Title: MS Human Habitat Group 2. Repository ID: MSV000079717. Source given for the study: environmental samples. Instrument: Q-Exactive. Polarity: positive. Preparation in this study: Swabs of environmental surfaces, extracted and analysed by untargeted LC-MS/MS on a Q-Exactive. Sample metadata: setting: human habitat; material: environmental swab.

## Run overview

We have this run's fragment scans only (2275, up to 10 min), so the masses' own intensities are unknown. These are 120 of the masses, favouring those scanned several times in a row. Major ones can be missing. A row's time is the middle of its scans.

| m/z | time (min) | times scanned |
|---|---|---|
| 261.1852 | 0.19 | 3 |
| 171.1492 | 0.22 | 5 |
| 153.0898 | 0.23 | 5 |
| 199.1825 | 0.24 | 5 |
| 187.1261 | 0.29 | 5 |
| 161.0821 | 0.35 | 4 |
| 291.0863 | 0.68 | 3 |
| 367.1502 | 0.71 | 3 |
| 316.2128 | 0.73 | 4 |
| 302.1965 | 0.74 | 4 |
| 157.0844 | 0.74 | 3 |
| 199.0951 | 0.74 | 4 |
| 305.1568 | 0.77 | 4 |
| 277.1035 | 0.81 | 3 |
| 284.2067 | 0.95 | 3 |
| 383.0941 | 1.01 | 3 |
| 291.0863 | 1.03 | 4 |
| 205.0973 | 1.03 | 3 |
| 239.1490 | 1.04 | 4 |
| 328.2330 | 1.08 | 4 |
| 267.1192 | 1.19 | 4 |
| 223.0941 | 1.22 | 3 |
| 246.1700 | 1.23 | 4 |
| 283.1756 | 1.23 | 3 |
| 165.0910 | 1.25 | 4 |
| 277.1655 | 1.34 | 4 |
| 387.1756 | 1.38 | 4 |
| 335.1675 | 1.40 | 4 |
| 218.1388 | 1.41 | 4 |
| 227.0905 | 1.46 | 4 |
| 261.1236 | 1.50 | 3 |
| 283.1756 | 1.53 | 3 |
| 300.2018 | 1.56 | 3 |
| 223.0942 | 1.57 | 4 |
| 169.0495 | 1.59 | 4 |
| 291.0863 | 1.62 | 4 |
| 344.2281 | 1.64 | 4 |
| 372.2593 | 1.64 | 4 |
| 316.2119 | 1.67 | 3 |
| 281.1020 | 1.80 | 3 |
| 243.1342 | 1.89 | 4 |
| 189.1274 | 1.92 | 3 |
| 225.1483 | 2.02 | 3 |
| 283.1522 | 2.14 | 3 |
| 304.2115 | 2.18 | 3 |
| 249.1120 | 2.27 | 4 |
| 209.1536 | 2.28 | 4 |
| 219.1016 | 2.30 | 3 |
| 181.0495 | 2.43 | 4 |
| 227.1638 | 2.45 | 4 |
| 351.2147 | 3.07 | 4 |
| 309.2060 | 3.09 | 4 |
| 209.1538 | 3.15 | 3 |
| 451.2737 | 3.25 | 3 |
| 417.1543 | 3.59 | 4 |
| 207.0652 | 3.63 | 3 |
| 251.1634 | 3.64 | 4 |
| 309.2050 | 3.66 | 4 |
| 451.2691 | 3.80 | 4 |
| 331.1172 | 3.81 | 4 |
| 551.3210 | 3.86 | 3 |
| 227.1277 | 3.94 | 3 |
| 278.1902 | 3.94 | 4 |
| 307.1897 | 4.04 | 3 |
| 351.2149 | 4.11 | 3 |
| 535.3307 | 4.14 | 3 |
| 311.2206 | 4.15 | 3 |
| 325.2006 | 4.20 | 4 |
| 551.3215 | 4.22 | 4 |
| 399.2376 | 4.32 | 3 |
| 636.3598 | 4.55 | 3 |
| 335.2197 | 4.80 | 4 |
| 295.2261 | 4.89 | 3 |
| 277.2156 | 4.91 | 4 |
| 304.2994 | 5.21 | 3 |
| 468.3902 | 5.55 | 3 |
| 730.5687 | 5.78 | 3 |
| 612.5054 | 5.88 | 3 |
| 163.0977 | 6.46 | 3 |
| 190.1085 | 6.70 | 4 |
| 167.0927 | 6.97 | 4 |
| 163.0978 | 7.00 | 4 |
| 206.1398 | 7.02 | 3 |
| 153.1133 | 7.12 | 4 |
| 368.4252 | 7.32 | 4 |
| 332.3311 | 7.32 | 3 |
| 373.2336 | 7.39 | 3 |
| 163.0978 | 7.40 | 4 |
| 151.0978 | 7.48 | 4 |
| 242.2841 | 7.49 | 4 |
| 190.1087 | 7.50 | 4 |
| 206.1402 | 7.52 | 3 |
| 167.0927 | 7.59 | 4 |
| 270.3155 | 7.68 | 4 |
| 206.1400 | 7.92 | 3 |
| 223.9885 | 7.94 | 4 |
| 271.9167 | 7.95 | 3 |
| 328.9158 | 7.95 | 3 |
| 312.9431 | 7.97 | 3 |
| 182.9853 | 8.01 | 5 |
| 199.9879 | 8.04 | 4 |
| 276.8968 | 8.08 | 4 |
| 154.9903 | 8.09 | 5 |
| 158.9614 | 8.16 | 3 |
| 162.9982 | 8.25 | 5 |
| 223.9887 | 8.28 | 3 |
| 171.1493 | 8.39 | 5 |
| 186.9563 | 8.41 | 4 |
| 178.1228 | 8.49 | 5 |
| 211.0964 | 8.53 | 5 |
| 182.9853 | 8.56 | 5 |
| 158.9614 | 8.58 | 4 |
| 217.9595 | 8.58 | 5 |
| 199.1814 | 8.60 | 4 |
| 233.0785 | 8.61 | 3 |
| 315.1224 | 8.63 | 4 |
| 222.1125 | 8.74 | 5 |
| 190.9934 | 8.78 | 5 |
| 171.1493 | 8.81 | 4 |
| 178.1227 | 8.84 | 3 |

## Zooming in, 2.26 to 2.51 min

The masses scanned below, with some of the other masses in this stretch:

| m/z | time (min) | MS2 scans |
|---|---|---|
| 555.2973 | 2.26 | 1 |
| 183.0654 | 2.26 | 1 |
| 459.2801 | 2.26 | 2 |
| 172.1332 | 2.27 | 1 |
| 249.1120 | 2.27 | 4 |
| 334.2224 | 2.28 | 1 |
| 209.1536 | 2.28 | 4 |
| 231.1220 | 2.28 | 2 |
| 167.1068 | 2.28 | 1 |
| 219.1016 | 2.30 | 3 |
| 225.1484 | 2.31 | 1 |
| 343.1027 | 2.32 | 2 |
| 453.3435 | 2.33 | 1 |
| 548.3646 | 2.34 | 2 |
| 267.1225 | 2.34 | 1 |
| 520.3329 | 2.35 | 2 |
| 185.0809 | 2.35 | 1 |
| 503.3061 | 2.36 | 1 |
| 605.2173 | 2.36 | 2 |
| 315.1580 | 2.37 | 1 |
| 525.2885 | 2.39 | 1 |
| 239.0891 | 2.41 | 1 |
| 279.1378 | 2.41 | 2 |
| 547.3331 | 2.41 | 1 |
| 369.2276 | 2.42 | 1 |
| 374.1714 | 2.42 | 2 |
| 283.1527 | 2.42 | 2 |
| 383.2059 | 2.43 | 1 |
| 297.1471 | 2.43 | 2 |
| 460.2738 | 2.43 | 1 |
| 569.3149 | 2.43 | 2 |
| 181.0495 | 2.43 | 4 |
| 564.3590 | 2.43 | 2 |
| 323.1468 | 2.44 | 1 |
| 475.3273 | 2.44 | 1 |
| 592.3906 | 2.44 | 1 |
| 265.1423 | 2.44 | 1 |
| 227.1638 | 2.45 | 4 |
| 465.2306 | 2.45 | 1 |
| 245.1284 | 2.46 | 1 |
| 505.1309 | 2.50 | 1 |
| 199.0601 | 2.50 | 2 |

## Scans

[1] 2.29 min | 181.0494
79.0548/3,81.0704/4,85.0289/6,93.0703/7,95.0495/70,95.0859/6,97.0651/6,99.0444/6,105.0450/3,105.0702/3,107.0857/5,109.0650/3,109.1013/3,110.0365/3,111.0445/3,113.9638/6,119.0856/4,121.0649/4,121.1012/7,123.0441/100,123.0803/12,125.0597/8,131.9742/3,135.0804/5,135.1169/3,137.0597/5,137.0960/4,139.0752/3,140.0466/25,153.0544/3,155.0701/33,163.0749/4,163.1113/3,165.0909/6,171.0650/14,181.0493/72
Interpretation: Likely Syringic acid, COc1cc(C(=O)O)cc(OC)c1O or a close isomer (C9H10O5, [M+H-H2O]+). Confidence 0.82.
Possible structures for C9H10O5 [M+H-H2O]+ (probability):
  Syringic acid, COc1cc(C(=O)O)cc(OC)c1O, p=35%
  none of these, p=65%
Annotated peaks:
  81.0704 C6H9+ (C3O4 lost)
  85.0289 C4H5O2+ (C5H4O2 lost)
  93.0703 C7H9+ (C2O4 lost)
  95.0495 C6H7O+ (C3H2O3 lost)
  97.0651 C6H9O+ (C3O3 lost)
  99.0444 C5H7O2+ (C4H2O2 lost)
  123.0441 C7H7O2+ (C2H2O2 lost)
  125.0597 C7H9O2+ (C2O2 lost)
  137.0597 C8H9O2+ (CO2 lost)
  140.0466 C7H8O3+•
  181.0493 C9H9O4+ precursor

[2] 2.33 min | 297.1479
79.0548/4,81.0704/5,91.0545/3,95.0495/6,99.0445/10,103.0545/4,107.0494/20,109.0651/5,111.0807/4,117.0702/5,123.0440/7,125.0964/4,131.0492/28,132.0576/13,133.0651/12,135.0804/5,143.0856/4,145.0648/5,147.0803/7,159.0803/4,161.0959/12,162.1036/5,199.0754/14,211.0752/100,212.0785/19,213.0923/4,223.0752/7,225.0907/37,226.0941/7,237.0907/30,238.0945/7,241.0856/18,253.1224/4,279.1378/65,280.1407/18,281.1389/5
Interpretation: The ion is C19H21O3+. Confidence 1.00.
Annotated peaks:
  79.0548 C6H7+
  81.0704 C6H9+
  95.0495 C6H7O+
  99.0445 C5H7O2+
  107.0494 C7H7O+
  109.0651 C7H9O+
  111.0807 C7H11O+
  117.0702 C9H9+
  123.0440 C7H7O2+
  131.0492 C9H7O+
  132.0576 C9H8O+•
  133.0651 C9H9O+
  135.0804 C9H11O+
  145.0648 C10H9O+
  147.0803 C10H11O+
  161.0959 C11H13O+
  199.0754 C13H11O2+ (C6H10O lost)
  211.0752 C14H11O2+ (C5H10O lost)
  223.0752 C15H11O2+ (C4H10O lost)
  225.0907 C15H13O2+ (C4H8O lost)
  237.0907 C16H13O2+ (C3H8O lost)
  241.0856 C15H13O3+ (C4H8 lost)
  279.1378 C19H19O2+ (H2O lost)

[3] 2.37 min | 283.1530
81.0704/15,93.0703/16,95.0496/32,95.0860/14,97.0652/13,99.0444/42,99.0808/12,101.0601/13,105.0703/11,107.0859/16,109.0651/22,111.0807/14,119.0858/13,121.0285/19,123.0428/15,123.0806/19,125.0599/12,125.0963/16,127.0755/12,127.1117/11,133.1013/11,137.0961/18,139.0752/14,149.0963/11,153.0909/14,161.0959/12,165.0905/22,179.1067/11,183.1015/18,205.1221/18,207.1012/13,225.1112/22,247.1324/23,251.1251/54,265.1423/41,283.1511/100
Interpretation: Ion formula probably C13H24NaO5+. A better scan would help confirm this. Confidence 0.74.
Annotated peaks:
  81.0704 C6H9+
  93.0703 C7H9+
  95.0496 C6H7O+
  95.0860 C7H11+
  97.0652 C6H9O+
  99.0444 C5H7O2+
  99.0808 C6H11O+
  101.0601 C5H9O2+
  105.0703 C8H9+
  107.0859 C8H11+
  109.0651 C7H9O+
  111.0807 C7H11O+
  119.0858 C9H11+
  121.0285 C7H5O2+
  125.0599 C7H9O2+
  127.0755 C7H11O2+
  127.1117 C8H15O+
  133.1013 C10H13+
  137.0961 C9H13O+
  139.0752 C8H11O2+
  149.0963 C10H13O+
  153.0909 C9H13O2+
  161.0959 C11H13O+
  165.0905 C10H13O2+
  179.1067 C11H15O2+
  183.1015 C10H15O3+
  205.1221 C13H17O2+
  251.1251 C12H20NaO4+ (CH4O lost)
  265.1423 C13H22NaO4+ (H2O lost)
  283.1511 C13H24NaO5+ precursor

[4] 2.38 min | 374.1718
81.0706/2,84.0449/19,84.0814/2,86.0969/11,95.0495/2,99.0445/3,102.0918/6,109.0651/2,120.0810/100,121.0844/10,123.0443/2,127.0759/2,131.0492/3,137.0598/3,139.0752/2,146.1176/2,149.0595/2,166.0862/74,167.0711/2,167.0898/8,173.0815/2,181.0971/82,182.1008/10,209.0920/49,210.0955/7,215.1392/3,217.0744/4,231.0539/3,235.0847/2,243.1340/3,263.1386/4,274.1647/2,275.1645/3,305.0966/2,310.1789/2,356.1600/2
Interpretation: C19H24N3O5+; most likely C19H23N3O5 as [M+H]+. No structure assigned. Confidence 0.74.
Possible structures for C19H23N3O5 [M+H]+ (probability):
  O=C1CCC(C(=O)N2CCCC2C(=O)NC(Cc2ccccc2)C(=O)O)N1 (in silico), p=12%
  O=C1CCC(C(=O)NC(Cc2ccccc2)C(=O)N2CCCC2C(=O)O)N1, p=5%
  none of these, p=83%
Annotated peaks:
  84.0449 C4H6NO+
  86.0969 C5H12N+
  102.0918 C5H12NO+
  120.0810 C8H10N+
  166.0862 C9H12NO2+
  181.0971 C9H13N2O2+
  209.0920 C10H13N2O3+

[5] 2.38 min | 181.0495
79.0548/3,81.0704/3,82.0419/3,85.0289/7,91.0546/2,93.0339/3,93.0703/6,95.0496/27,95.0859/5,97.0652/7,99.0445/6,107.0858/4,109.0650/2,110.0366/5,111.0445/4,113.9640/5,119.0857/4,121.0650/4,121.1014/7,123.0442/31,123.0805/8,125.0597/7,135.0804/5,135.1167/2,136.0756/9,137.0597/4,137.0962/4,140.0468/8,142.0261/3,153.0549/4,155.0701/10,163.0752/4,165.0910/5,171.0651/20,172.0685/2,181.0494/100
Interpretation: The ion is C9H9O4+. Possibly formed in the source. Confidence 1.00.
Annotated peaks:
  79.0548 C6H7+
  81.0704 C6H9+ (C3O4 lost)
  85.0289 C4H5O2+ (C5H4O2 lost)
  91.0546 C7H7+ (C2H2O4 lost)
  93.0339 C6H5O+ (C3H4O3 lost)
  93.0703 C7H9+ (C2O4 lost)
  95.0496 C6H7O+ (C3H2O3 lost)
  97.0652 C6H9O+ (C3O3 lost)
  99.0445 C5H7O2+ (C4H2O2 lost)
  109.0650 C7H9O+ (C2O3 lost)
  110.0366 C6H6O2+•
  111.0445 C6H7O2+ (C3H2O2 lost)
  123.0442 C7H7O2+ (C2H2O2 lost)
  125.0597 C7H9O2+ (C2O2 lost)
  137.0597 C8H9O2+ (CO2 lost)
  140.0468 C7H8O3+•
  153.0549 C8H9O3+ (CO lost)
  181.0494 C9H9O4+ precursor

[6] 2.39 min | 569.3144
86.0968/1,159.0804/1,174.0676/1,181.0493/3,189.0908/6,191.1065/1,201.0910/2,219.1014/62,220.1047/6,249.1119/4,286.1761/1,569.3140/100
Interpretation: [M+Na]+ of C24H50O13, probably dodecaethylene glycol, OCCOCCOCCOCCOCCOCCOCCOCCOCCOCCOCCOCCO. Confidence 0.77. Likely class: Organooxygen compounds. This ion alone may not settle the call.
Annotated peaks:
  181.0493 C9H9O4+
  189.0908 C12H13O2+
  219.1014 C13H15O3+
  249.1119 C14H17O4+
  569.3140 C24H50NaO13+ precursor

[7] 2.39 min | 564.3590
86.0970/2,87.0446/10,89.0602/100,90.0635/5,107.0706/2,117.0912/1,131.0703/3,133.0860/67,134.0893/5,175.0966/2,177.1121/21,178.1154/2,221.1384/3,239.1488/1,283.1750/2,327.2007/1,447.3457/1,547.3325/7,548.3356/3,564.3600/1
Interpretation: Elutes with scan 6, and together they fit one molecule, C24H50O13, as [M+Na]+ there and [M+NH4]+ here. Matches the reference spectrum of dodecaethylene glycol. Formula C24H50O13, ion [M+NH4]+, structure C(COCCOCCOCCOCCOCCOCCO)OCCOCCOCCOCCOCCO. Compound class: Organooxygen compounds.
Annotated peaks:
  87.0446 C4H7O2+
  89.0602 C4H9O2+ from *CCOCCO
  117.0912 C6H13O2+
  131.0703 C6H11O3+
  133.0860 C6H13O3+ from *CCOCCOCCO
  175.0966 C8H15O4+
  177.1121 C8H17O4+ from *CCOCCOCCOCCO
  221.1384 C10H21O5+ from *CCOCCOCCOCCOCCO
  547.3325 C24H51O13+ (NH3 lost)
  564.3600 C24H54NO13+ precursor

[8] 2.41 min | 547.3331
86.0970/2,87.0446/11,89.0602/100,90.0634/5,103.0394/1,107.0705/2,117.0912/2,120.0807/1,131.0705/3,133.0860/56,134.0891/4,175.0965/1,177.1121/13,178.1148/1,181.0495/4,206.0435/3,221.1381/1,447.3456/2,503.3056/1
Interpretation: Appears at about the same time as scan 6, and together they fit one molecule, C24H50O13, as [M+Na]+ there and [M+H]+ here. [M+H]+ of C24H50O13, probably dodecaethylene glycol, OCCOCCOCCOCCOCCOCCOCCOCCOCCOCCOCCOCCO. Confidence 0.83. Likely class: Organooxygen compounds.
Possible structures for C24H50O13 [M+H]+ (probability):
  dodecaethylene glycol, OCCOCCOCCOCCOCCOCCOCCOCCOCCOCCOCCOCCO, p=83%
  none of these, p=17%
Annotated peaks:
  87.0446 C4H7O2+
  89.0602 C4H9O2+ from *CCOCCO
  133.0860 C6H13O3+ from *CCOCCOCCO
  177.1121 C8H17O4+ from *CCOCCOCCOCCO

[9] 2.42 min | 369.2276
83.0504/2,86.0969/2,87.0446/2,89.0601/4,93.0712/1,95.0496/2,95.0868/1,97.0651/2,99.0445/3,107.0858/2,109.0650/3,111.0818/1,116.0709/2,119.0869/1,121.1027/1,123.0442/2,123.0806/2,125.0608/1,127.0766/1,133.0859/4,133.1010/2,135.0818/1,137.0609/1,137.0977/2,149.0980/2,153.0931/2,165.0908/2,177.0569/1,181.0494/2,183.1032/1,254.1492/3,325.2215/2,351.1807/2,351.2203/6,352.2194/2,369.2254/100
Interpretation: Fragments with one fitting formula: 133.1010 C10H13+, 123.0442 C7H7O2+, 116.0709 C5H10NO2+, 109.0650 C7H9O+, 107.0858 C8H11+, 99.0445 C5H7O2+, 97.0651 C6H9O+, 95.0496 C6H7O+, 89.0601 C4H9O2+, 87.0446 C4H7O2+, 86.0969 C5H12N+.

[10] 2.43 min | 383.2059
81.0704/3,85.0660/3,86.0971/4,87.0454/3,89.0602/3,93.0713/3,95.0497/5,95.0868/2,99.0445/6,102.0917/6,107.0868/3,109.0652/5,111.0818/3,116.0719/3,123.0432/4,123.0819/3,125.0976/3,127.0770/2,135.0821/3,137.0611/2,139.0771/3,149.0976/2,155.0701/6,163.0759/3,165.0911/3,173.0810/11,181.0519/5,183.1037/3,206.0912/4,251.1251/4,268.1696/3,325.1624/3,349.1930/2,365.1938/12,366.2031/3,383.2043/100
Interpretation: Fragments with one fitting formula: 109.0652 C7H9O+, 102.0917 C5H12NO+, 99.0445 C5H7O2+, 95.0497 C6H7O+, 89.0602 C4H9O2+, 86.0971 C5H12N+, 81.0704 C6H9+.

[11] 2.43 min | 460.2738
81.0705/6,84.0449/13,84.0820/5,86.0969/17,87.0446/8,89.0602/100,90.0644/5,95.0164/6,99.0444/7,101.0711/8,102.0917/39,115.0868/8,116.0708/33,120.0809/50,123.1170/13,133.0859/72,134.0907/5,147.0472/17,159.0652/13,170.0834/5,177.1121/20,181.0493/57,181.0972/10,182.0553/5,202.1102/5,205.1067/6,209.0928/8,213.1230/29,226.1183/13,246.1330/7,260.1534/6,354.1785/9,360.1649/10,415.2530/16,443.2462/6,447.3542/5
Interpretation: The ion is C19H42NO11+. A better scan would help confirm this. Confidence 0.92.
Annotated peaks:
  81.0705 C6H9+
  87.0446 C4H7O2+
  89.0602 C4H9O2+
  99.0444 C5H7O2+
  123.1170 C9H15+
  133.0859 C6H13O3+
  159.0652 C7H11O4+
  177.1121 C8H17O4+
  181.0493 C9H9O4+
  205.1067 C9H17O5+
  246.1330 C11H20NO5+
  415.2530 C18H39O10+ (CH3NO lost)

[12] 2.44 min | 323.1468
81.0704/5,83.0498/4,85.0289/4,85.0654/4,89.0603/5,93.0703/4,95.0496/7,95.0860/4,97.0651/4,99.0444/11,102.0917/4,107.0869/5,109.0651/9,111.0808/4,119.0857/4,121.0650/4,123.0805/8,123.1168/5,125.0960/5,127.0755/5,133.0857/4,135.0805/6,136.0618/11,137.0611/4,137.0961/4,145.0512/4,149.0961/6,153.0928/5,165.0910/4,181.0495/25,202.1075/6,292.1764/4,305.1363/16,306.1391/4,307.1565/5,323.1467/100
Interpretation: Mass differences fit H2O to 305.1363. Fragments with one fitting formula: 135.0805 C9H11O+, 127.0755 C7H11O2+, 123.1168 C9H15+, 121.0650 C8H9O+, 119.0857 C9H11+, 111.0808 C7H11O+, 109.0651 C7H9O+, 102.0917 C5H12NO+, 99.0444 C5H7O2+, 97.0651 C6H9O+, 95.0860 C7H11+, 95.0496 C6H7O+, 93.0703 C7H9+, 89.0603 C4H9O2+, 85.0654 C5H9O+, 85.0289 C4H5O2+, 83.0498 C5H7O+, 81.0704 C6H9+.

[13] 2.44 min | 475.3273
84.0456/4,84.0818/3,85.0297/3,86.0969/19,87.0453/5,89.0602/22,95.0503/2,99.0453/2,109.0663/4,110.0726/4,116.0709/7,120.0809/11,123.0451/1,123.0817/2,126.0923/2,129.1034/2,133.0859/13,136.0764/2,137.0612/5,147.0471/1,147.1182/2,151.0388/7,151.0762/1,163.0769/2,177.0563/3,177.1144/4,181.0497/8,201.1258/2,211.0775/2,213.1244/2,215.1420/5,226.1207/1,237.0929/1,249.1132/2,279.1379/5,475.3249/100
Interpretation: Fragments with one fitting formula: 151.0762 C9H11O2+, 136.0764 C8H10NO+, 120.0809 C8H10N+, 116.0709 C5H10NO2+, 89.0602 C4H9O2+, 86.0969 C5H12N+.

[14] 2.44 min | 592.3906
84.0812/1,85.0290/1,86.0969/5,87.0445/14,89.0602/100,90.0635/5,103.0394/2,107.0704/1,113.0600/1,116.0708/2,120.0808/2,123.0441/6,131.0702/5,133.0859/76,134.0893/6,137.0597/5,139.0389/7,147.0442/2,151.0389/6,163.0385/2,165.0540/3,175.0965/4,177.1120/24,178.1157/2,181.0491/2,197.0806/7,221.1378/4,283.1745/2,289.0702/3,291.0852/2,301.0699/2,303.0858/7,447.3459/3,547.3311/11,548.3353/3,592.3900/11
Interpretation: C26H58NO13+; most likely C26H54O13 as [M+NH4]+. No structure assigned. Confidence 0.75. Likely class: Organooxygen compounds.
Possible structures for C26H54O13 [M+NH4]+ (probability):
  CCOCCOCCOCCOCCOCCOCCOCCOCCOCCOCCOCCOCCO, p=43%
  OCCOCCOCCOCCOCCOCCCCOCCOCCOCCOCCOCCOCCO, p=5%
  none of these, p=52%
Annotated peaks:
  87.0445 C4H7O2+
  89.0602 C4H9O2+
  123.0441 C7H7O2+
  131.0702 C6H11O3+
  133.0859 C6H13O3+
  137.0597 C8H9O2+
  139.0389 C7H7O3+
  151.0389 C8H7O3+
  177.1120 C8H17O4+
  197.0806 C10H13O4+
  221.1378 C10H21O5+
  547.3311 C24H51O13+ (C2H7N lost)
  592.3900 C26H58NO13+ precursor

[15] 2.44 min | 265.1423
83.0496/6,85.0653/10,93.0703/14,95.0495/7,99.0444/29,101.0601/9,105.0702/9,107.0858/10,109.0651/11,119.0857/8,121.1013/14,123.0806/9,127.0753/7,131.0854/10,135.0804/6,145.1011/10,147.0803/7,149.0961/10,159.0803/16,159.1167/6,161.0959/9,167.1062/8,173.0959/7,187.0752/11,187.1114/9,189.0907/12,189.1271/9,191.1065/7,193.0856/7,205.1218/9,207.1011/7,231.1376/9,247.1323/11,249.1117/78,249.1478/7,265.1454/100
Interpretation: Mass differences fit H2O to 247.1323, C2H4O2 to 205.1218. Candidate ion formulas, none certain: C15H21O4+ 0.85. Under C15H21O4+: fragment formulas: 249.1117 C14H17O4+, 247.1323 C15H19O3+, 207.1011 C12H15O3+, 205.1218 C13H17O2+, 193.0856 C11H13O3+, 191.1065 C12H15O2+, 189.1271 C13H17O+, 189.0907 C12H13O2+, 187.1114 C13H15O+, 187.0752 C12H11O2+, 173.0959 C12H13O+, 167.1062 C10H15O2+, 161.0959 C11H13O+, 159.1167 C12H15+, 159.0803 C11H11O+, 149.0961 C10H13O+, 147.0803 C10H11O+, 145.1011 C11H13+, 135.0804 C9H11O+, 131.0854 C10H11+, 127.0753 C7H11O2+, 121.1013 C9H13+, 119.0857 C9H11+, 109.0651 C7H9O+, 107.0858 C8H11+, 105.0702 C8H9+, 101.0601 C5H9O2+, 99.0444 C5H7O2+, 95.0495 C6H7O+, 93.0703 C7H9+, 85.0653 C5H9O+, 83.0496 C5H7O+. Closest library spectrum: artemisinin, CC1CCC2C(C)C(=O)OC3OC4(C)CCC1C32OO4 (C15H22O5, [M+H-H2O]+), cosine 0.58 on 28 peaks; too weak to name it. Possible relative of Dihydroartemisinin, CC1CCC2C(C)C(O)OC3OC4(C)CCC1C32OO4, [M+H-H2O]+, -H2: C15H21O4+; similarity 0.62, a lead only.

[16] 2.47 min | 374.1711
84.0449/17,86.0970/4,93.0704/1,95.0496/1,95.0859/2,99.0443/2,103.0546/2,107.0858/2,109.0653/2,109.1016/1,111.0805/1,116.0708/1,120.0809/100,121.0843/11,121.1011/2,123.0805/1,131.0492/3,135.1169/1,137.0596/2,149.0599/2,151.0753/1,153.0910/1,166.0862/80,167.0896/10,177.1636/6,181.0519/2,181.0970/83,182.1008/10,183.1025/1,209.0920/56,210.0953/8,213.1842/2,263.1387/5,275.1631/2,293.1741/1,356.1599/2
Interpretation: C19H24N3O5+; most likely C19H23N3O5 as [M+H]+. No structure assigned. Confidence 0.75.
Possible structures for C19H23N3O5 [M+H]+ (probability):
  O=C1CCC(C(=O)N2CCCC2C(=O)NC(Cc2ccccc2)C(=O)O)N1 (in silico), p=12%
  O=C1CCC(C(=O)NC(Cc2ccccc2)C(=O)N2CCCC2C(=O)O)N1, p=5%
  none of these, p=83%
Annotated peaks:
  84.0449 C4H6NO+
  120.0809 C8H10N+
  166.0862 C9H12NO2+
  177.1636 C13H21+
  181.0970 C9H13N2O2+
  209.0920 C10H13N2O3+
  263.1387 C14H19N2O3+

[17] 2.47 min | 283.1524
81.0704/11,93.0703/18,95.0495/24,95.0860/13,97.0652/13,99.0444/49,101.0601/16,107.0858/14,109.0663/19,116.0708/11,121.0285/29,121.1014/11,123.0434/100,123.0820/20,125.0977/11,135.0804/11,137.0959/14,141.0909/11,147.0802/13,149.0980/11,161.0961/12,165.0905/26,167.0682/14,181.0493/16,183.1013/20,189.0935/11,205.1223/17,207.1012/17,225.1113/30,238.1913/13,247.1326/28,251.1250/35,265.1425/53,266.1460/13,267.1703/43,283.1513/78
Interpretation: Mass differences fit H2O to 265.1425. Fragments with one fitting formula: 121.1014 C9H13+, 116.0708 C5H10NO2+, 107.0858 C8H11+, 101.0601 C5H9O2+, 99.0444 C5H7O2+, 97.0652 C6H9O+, 95.0860 C7H11+, 93.0703 C7H9+, 81.0704 C6H9+.

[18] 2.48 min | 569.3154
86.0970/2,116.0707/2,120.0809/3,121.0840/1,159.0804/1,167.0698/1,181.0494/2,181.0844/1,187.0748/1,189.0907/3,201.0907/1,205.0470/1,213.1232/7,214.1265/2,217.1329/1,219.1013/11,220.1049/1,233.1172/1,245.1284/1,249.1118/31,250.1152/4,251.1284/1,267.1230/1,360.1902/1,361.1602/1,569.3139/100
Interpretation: Fragments with one fitting formula: 120.0809 C8H10N+, 86.0970 C5H12N+.

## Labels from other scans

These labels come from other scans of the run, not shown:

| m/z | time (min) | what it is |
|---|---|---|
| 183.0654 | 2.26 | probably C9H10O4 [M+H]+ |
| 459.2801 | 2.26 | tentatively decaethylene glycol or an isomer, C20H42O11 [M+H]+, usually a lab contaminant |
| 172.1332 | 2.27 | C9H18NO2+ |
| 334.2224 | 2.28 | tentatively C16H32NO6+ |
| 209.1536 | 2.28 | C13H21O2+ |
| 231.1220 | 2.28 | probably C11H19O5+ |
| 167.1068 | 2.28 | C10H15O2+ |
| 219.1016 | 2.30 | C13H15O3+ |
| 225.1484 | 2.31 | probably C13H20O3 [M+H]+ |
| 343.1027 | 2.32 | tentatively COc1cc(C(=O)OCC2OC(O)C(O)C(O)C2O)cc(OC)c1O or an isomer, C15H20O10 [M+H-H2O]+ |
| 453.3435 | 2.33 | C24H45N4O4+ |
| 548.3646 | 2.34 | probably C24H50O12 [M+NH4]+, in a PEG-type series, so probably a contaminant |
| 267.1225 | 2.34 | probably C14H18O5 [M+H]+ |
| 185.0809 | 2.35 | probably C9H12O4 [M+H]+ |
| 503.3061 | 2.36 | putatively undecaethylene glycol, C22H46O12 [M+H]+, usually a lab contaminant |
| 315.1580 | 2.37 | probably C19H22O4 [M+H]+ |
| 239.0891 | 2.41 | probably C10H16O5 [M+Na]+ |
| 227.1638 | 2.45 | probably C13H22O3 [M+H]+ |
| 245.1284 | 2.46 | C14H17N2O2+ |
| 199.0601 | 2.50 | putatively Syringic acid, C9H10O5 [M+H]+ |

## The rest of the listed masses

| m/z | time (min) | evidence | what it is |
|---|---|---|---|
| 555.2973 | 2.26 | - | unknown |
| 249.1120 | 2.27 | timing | probably [M+H-H2O]+ of the molecule that gives 267.1225 (C14H18O5) |
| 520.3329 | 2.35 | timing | probably [M+NH4]+ of the molecule that gives 503.3061 (putatively undecaethylene glycol), usually a lab contaminant |
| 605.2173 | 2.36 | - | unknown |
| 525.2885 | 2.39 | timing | probably [M+Na]+ of the molecule that gives 503.3061 (putatively undecaethylene glycol), usually a lab contaminant |
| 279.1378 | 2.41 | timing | probably [M+H-2H2O]+ of the molecule that gives 315.1580 (C19H22O4) |
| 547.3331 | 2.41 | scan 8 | likely dodecaethylene glycol, C24H50O13 [M+H]+, usually a lab contaminant |
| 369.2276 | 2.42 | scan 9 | unknown |
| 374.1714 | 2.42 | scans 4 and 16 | probably C19H23N3O5 [M+H]+ |
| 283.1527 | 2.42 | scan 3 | tentatively C13H24NaO5+ |
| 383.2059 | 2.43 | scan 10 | unknown |
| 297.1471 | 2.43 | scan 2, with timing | probably [M+H-H2O]+ of the molecule that gives 315.1580 (C19H22O4) |
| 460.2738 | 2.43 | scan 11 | probably C19H42NO11+ |
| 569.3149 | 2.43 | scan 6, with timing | probably [M+Na]+ of the molecule that gives 547.3331 (likely dodecaethylene glycol), usually a lab contaminant |
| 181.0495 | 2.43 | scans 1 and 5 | likely Syringic acid or an isomer, C9H10O5 [M+H-H2O]+ |
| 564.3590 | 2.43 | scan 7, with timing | probably [M+NH4]+ of the molecule that gives 547.3331 (likely dodecaethylene glycol), usually a lab contaminant |
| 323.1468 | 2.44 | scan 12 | unknown |
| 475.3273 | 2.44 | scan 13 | unknown |
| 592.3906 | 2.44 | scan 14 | probably C26H54O13 [M+NH4]+, in a PEG-type series, so probably a contaminant |
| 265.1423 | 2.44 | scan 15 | unknown |
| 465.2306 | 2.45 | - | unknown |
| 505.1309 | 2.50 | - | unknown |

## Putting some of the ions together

- At 2.34 min, 2 masses probably come from one molecule, C14H18O5: 267.1225 [M+H]+ and 249.1120 [M+H-H2O]+.
- At 2.36 min, 3 masses probably come from one molecule, putatively undecaethylene glycol (C22H46O12), usually a lab contaminant: 503.3061 [M+H]+, 525.2885 [M+Na]+ and 520.3329 [M+NH4]+.
- At 2.37 min, 3 masses probably come from one molecule, C19H22O4: 315.1580 [M+H]+, 297.1471 [M+H-H2O]+ and 279.1378 [M+H-2H2O]+.
- At 2.41 min, 3 masses probably come from one molecule, likely dodecaethylene glycol (C24H50O13), usually a lab contaminant: 547.3331 [M+H]+, 569.3149 [M+Na]+ and 564.3590 [M+NH4]+.